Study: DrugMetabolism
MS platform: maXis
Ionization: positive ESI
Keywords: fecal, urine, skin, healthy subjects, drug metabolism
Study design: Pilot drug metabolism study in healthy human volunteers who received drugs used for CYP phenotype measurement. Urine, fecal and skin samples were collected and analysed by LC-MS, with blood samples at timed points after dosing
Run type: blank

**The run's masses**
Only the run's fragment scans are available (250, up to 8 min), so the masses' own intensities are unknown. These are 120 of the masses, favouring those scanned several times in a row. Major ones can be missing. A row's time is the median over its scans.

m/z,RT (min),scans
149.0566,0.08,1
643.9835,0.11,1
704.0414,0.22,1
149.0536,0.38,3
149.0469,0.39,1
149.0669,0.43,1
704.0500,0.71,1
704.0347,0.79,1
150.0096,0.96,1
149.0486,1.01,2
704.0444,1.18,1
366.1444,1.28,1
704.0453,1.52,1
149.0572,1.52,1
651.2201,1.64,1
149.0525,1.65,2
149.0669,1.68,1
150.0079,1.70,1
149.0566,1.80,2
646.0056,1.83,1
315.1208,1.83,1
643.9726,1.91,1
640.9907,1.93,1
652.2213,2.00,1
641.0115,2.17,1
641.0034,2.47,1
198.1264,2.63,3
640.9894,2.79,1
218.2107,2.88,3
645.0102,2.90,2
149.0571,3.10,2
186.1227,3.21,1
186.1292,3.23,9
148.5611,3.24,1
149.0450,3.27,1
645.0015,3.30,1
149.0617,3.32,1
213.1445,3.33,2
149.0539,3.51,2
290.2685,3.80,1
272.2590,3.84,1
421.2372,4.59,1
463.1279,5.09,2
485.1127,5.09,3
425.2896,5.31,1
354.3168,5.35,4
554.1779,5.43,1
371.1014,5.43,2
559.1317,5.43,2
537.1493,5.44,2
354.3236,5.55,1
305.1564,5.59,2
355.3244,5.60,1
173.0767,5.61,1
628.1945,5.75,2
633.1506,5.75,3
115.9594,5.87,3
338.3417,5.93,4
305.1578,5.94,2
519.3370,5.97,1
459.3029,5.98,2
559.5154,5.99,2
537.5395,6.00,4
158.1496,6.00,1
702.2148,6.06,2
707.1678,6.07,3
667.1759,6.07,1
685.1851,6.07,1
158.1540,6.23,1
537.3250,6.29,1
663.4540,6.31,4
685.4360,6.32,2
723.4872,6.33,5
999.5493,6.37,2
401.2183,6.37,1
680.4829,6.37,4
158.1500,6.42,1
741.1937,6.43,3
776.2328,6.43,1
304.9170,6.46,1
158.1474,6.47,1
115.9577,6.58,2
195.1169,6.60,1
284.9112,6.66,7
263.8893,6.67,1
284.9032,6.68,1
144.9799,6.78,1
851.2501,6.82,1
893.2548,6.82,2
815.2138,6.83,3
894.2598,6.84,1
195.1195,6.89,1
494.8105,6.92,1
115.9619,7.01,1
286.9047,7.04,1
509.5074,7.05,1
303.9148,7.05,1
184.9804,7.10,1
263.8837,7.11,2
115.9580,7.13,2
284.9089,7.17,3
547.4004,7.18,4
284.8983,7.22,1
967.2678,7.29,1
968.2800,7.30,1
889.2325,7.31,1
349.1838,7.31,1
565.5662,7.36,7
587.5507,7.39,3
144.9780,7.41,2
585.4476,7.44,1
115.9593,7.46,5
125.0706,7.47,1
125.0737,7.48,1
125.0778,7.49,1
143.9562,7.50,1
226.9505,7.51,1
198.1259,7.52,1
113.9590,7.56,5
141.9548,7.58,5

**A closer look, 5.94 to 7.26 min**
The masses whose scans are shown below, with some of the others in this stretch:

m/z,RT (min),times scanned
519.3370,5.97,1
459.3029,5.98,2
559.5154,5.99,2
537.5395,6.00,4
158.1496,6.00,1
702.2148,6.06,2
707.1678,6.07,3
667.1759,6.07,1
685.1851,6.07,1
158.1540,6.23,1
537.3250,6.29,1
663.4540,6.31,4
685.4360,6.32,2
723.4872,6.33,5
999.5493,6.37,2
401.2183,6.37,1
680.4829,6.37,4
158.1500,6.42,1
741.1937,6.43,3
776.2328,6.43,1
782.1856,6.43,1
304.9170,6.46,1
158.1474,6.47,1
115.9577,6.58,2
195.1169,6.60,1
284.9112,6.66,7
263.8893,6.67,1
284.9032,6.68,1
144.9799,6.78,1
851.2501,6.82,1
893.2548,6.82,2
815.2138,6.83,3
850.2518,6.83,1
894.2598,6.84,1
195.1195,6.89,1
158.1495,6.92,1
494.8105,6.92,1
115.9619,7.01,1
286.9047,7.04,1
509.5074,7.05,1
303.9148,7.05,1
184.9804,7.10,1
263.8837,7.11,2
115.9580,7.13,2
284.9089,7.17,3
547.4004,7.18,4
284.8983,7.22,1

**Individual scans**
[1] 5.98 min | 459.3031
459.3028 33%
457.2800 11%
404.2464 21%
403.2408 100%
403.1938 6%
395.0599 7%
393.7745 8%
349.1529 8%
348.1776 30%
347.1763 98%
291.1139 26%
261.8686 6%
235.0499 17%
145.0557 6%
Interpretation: Tentative composition C30H39N2O2+. A better scan would help confirm this.

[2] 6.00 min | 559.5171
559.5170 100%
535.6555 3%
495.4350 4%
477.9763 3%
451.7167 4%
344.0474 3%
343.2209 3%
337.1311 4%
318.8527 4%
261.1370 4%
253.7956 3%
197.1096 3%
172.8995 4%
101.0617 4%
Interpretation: Tentative composition C34H68N2NaO2+. This ion alone may not settle the call.

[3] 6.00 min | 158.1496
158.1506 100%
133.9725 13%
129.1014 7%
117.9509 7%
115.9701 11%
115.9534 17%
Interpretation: Likely inorganic or metal-containing ion. A better scan would help confirm this.

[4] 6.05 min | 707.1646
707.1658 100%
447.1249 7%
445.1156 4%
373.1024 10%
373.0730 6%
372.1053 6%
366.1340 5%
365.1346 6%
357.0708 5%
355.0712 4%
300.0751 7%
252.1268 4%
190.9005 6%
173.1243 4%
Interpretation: Unassigned.

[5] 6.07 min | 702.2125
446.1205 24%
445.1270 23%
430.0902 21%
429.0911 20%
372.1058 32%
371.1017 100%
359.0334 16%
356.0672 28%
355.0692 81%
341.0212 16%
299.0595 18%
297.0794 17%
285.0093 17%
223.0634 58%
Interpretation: Likely siloxane background ion.

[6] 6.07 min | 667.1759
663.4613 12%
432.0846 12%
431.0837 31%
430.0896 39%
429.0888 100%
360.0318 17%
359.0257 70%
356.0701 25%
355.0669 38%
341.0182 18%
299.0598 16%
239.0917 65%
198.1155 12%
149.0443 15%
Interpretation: Likely siloxane background ion.

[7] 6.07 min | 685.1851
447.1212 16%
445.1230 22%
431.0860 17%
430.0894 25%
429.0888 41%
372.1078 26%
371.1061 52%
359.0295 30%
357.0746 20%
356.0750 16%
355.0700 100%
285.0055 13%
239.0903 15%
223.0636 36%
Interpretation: Likely siloxane background ion.

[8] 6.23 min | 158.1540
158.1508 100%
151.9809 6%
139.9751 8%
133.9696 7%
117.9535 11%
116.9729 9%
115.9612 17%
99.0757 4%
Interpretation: Likely inorganic or metal-containing ion.

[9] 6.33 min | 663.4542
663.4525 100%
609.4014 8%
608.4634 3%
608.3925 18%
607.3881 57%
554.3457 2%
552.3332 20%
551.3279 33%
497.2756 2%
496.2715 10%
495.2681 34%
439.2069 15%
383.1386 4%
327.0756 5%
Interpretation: Neutral formula C42H63O4P ([M+H]+); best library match Tris(2,4-di-tert-butylphenyl)phosphate, SMILES CC(C)(C)c1ccc(OP(=O)(Oc2ccc(C(C)(C)C)cc2C(C)(C)C)Oc2ccc(C(C)(C)C)cc2C(C)(C)C)c(C(C)(C)C)c1.
Annotated peaks:
  383.1386 C22H24O4P+
  495.2681 C30H40O4P+ loss of C12H24
  551.3279 C34H48O4P+ loss of C8H16
  607.3881 C38H56O4P+ loss of C4H8
  609.4014 C38H58O4P+ loss of C4H6
  663.4525 C42H64O4P+ precursor

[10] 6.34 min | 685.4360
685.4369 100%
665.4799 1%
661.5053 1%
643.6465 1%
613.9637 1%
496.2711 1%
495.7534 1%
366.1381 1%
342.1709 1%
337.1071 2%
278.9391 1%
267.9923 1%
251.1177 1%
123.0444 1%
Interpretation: Comes out with scan 9, and the two masses fit one molecule, C42H63O4P, as [M+H]+ there and [M+Na]+ here. The ion is then C42H63NaO4P+.

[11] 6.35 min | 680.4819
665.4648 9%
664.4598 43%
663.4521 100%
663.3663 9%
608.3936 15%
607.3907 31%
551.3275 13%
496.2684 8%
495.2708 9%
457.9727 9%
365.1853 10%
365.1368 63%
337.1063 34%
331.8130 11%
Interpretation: Appears at about the same time as scan 9, and the two masses fit one molecule, C42H63O4P, as [M+H]+ there and [M+NH4]+ here. [M+NH4]+ of C42H63O4P, probably Tris(2,4-di-tert-butylphenyl)phosphate, CC(C)(C)c1ccc(OP(=O)(Oc2ccc(C(C)(C)C)cc2C(C)(C)C)Oc2ccc(C(C)(C)C)cc2C(C)(C)C)c(C(C)(C)C)c1. Likely class: Organic phosphoric acids and derivatives. A better scan would help confirm this.
Structure candidates for C42H63O4P [M+NH4]+, most likely first:
  Tris(2,4-di-tert-butylphenyl)phosphate, CC(C)(C)c1ccc(OP(=O)(Oc2ccc(C(C)(C)C)cc2C(C)(C)C)Oc2ccc(C(C)(C)C)cc2C(C)(C)C)c(C(C)(C)C)c1 (0.72)
  something else (0.28)
Annotated peaks:
  551.3275 C34H48O4P+ loss of C8H19N
  607.3907 C38H56O4P+ loss of C4H11N
  663.4521 C42H64O4P+ loss of NH3

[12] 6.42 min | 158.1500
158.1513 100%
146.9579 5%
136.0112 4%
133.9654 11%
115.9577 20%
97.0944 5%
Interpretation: Likely inorganic or metal-containing ion. A better scan would help confirm this.

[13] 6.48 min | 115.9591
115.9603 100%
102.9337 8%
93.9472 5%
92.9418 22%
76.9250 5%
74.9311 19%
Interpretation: Likely inorganic or metal-containing ion.

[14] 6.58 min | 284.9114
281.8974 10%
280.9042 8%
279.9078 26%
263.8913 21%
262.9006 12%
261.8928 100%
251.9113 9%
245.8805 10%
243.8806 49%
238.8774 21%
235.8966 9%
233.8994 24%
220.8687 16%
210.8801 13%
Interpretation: Likely inorganic or metal-containing ion. A better scan would help confirm this.

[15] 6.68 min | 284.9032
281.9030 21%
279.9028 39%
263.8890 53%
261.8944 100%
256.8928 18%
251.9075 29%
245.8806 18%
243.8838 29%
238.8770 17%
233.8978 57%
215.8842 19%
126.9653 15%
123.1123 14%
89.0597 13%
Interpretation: Likely inorganic or metal-containing ion.

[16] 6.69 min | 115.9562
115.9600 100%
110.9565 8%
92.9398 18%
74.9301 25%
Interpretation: Likely inorganic or metal-containing ion. A better scan would help confirm this.

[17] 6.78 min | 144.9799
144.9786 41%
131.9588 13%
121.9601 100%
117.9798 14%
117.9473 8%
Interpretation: Likely inorganic or metal-containing ion. A better scan would help confirm this.

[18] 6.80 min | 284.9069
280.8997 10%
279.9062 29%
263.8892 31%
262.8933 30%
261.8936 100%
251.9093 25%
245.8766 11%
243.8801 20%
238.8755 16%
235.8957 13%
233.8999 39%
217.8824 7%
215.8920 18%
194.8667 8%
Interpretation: Likely inorganic or metal-containing ion.

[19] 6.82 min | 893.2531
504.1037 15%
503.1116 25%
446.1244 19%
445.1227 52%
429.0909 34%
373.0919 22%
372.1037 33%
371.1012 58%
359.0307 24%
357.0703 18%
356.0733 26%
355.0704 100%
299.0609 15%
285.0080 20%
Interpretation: Likely siloxane background ion. A better scan would help confirm this.

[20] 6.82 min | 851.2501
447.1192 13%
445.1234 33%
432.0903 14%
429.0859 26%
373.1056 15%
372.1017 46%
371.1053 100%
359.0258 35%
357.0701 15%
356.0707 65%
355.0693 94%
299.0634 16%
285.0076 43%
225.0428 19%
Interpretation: Likely siloxane background ion.

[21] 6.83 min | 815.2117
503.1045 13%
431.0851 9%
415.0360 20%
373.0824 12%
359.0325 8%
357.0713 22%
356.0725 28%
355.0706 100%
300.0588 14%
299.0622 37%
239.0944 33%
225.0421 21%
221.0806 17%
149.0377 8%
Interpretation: Likely siloxane background ion.

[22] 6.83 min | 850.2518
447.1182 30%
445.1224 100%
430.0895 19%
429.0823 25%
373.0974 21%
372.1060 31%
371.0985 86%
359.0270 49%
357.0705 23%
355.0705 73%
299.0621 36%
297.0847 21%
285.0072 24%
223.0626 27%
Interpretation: Likely siloxane background ion. A better scan would help confirm this.

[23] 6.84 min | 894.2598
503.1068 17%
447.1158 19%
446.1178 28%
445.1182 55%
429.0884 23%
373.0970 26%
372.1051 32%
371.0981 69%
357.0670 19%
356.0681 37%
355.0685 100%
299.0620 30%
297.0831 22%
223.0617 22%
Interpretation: Likely siloxane background ion.

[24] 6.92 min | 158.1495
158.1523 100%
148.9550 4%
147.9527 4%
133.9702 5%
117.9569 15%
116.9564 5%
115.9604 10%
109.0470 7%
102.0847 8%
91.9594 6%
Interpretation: Likely inorganic or metal-containing ion. A better scan would help confirm this.

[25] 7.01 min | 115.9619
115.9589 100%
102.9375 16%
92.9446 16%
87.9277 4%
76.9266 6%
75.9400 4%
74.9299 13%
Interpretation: Likely inorganic or metal-containing ion.

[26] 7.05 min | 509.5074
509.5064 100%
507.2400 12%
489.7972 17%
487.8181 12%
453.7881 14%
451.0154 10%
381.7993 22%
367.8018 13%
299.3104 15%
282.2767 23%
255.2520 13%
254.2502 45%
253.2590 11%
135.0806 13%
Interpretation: Tentative composition C32H65N2O2+. A better scan would help confirm this.

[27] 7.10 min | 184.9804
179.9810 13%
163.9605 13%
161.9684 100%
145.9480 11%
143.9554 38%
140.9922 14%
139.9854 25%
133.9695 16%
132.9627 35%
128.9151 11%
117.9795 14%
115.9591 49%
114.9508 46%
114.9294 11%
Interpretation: Likely inorganic or metal-containing ion.

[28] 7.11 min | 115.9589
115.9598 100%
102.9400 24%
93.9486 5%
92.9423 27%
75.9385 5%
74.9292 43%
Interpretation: Likely inorganic or metal-containing ion.

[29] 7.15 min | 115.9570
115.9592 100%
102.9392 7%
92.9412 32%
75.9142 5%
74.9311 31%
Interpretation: Likely inorganic or metal-containing ion.

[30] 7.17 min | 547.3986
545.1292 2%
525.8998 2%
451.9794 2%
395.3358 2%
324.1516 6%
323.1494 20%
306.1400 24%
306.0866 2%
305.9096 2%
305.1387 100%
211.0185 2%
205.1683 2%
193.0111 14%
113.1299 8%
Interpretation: [M+H]+ of C33H54O6; a weak lead is Tris(2-ethylhexyl)trimellitate, CCCCC(CC)COC(=O)c1ccc(C(=O)OCC(CC)CCCC)c(C(=O)OCC(CC)CCCC)c1 or something close to it. A better scan would help confirm this.
Structure candidates for C33H54O6 [M+H]+, most likely first:
  Tris(2-ethylhexyl)trimellitate, CCCCC(CC)COC(=O)c1ccc(C(=O)OCC(CC)CCCC)c(C(=O)OCC(CC)CCCC)c1 (0.34)
  trioctyl benzene-1,2,4-tricarboxylate, CCCCCCCCOC(=O)c1ccc(C(=O)OCCCCCCCC)c(C(=O)OCCCCCCCC)c1 (0.15)
  CCCCCC(C)COC(=O)c1ccc(C(=O)OCCC(C)CCCC)c(C(=O)OCCCCC(C)CC)c1 (0.04)
  tris(2-methylheptyl) benzene-1,2,4-tricarboxylate, CCCCCC(C)COC(=O)c1ccc(C(=O)OCC(C)CCCCC)c(C(=O)OCC(C)CCCCC)c1 (0.04)
  something else (0.43)
Annotated peaks:
  193.0111 C9H5O5+
  305.1387 C17H21O5+
  323.1494 C17H23O6+

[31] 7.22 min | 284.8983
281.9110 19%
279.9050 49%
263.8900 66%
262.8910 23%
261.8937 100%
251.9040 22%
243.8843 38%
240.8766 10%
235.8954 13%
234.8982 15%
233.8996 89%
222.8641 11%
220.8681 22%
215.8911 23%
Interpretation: Likely inorganic or metal-containing ion. A better scan would help confirm this.

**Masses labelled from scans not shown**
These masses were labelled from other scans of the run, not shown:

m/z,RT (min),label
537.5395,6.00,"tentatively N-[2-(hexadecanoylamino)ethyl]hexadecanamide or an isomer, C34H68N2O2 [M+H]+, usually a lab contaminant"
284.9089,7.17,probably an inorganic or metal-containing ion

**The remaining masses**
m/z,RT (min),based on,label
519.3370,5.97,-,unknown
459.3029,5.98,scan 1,tentatively C30H39N2O2+
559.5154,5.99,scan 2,tentatively C34H68N2NaO2+
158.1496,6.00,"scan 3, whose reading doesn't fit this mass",unknown
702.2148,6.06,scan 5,probably a siloxane background ion
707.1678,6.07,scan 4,unknown
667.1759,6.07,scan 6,probably a siloxane background ion
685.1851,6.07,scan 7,probably a siloxane background ion
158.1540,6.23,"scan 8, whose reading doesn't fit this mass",unknown
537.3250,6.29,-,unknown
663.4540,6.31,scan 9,"putatively Tris(2,4-di-tert-butylphenyl)phosphate, C42H63O4P [M+H]+, usually a lab contaminant"
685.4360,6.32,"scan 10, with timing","probably [M+Na]+ of the molecule that gives 663.4540 (putatively Tris(2,4-di-tert-butylphenyl)phosphate), usually a lab contaminant"
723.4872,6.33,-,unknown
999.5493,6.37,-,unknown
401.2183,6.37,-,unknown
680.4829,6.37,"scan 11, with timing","probably [M+NH4]+ of the molecule that gives 663.4540 (putatively Tris(2,4-di-tert-butylphenyl)phosphate), usually a lab contaminant"
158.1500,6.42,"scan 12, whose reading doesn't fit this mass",unknown
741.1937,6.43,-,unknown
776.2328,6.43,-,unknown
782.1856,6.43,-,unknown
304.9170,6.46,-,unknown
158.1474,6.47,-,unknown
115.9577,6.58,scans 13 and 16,probably an inorganic or metal-containing ion
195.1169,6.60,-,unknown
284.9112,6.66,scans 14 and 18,probably an inorganic or metal-containing ion
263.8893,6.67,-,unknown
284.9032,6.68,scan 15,probably an inorganic or metal-containing ion
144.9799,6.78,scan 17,probably an inorganic or metal-containing ion
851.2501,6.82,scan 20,probably a siloxane background ion
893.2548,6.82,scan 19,probably a siloxane background ion
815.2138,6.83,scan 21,probably a siloxane background ion
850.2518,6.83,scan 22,probably a siloxane background ion
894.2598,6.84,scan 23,probably a siloxane background ion
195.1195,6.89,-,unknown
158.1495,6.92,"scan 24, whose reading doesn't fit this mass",unknown
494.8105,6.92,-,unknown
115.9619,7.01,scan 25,probably an inorganic or metal-containing ion
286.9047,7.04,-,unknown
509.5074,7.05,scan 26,tentatively C32H65N2O2+
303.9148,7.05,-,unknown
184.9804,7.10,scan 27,probably an inorganic or metal-containing ion
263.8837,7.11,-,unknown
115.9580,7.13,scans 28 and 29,probably an inorganic or metal-containing ion
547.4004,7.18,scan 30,"tentatively Tris(2-ethylhexyl)trimellitate or an isomer, C33H54O6 [M+H]+, usually a lab contaminant"
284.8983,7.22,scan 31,probably an inorganic or metal-containing ion

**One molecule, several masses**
- At 6.31 min, 3 masses probably come from one molecule, putatively Tris(2,4-di-tert-butylphenyl)phosphate (C42H63O4P), usually a lab contaminant: 663.4540 [M+H]+, 685.4360 [M+Na]+ and 680.4829 [M+NH4]+.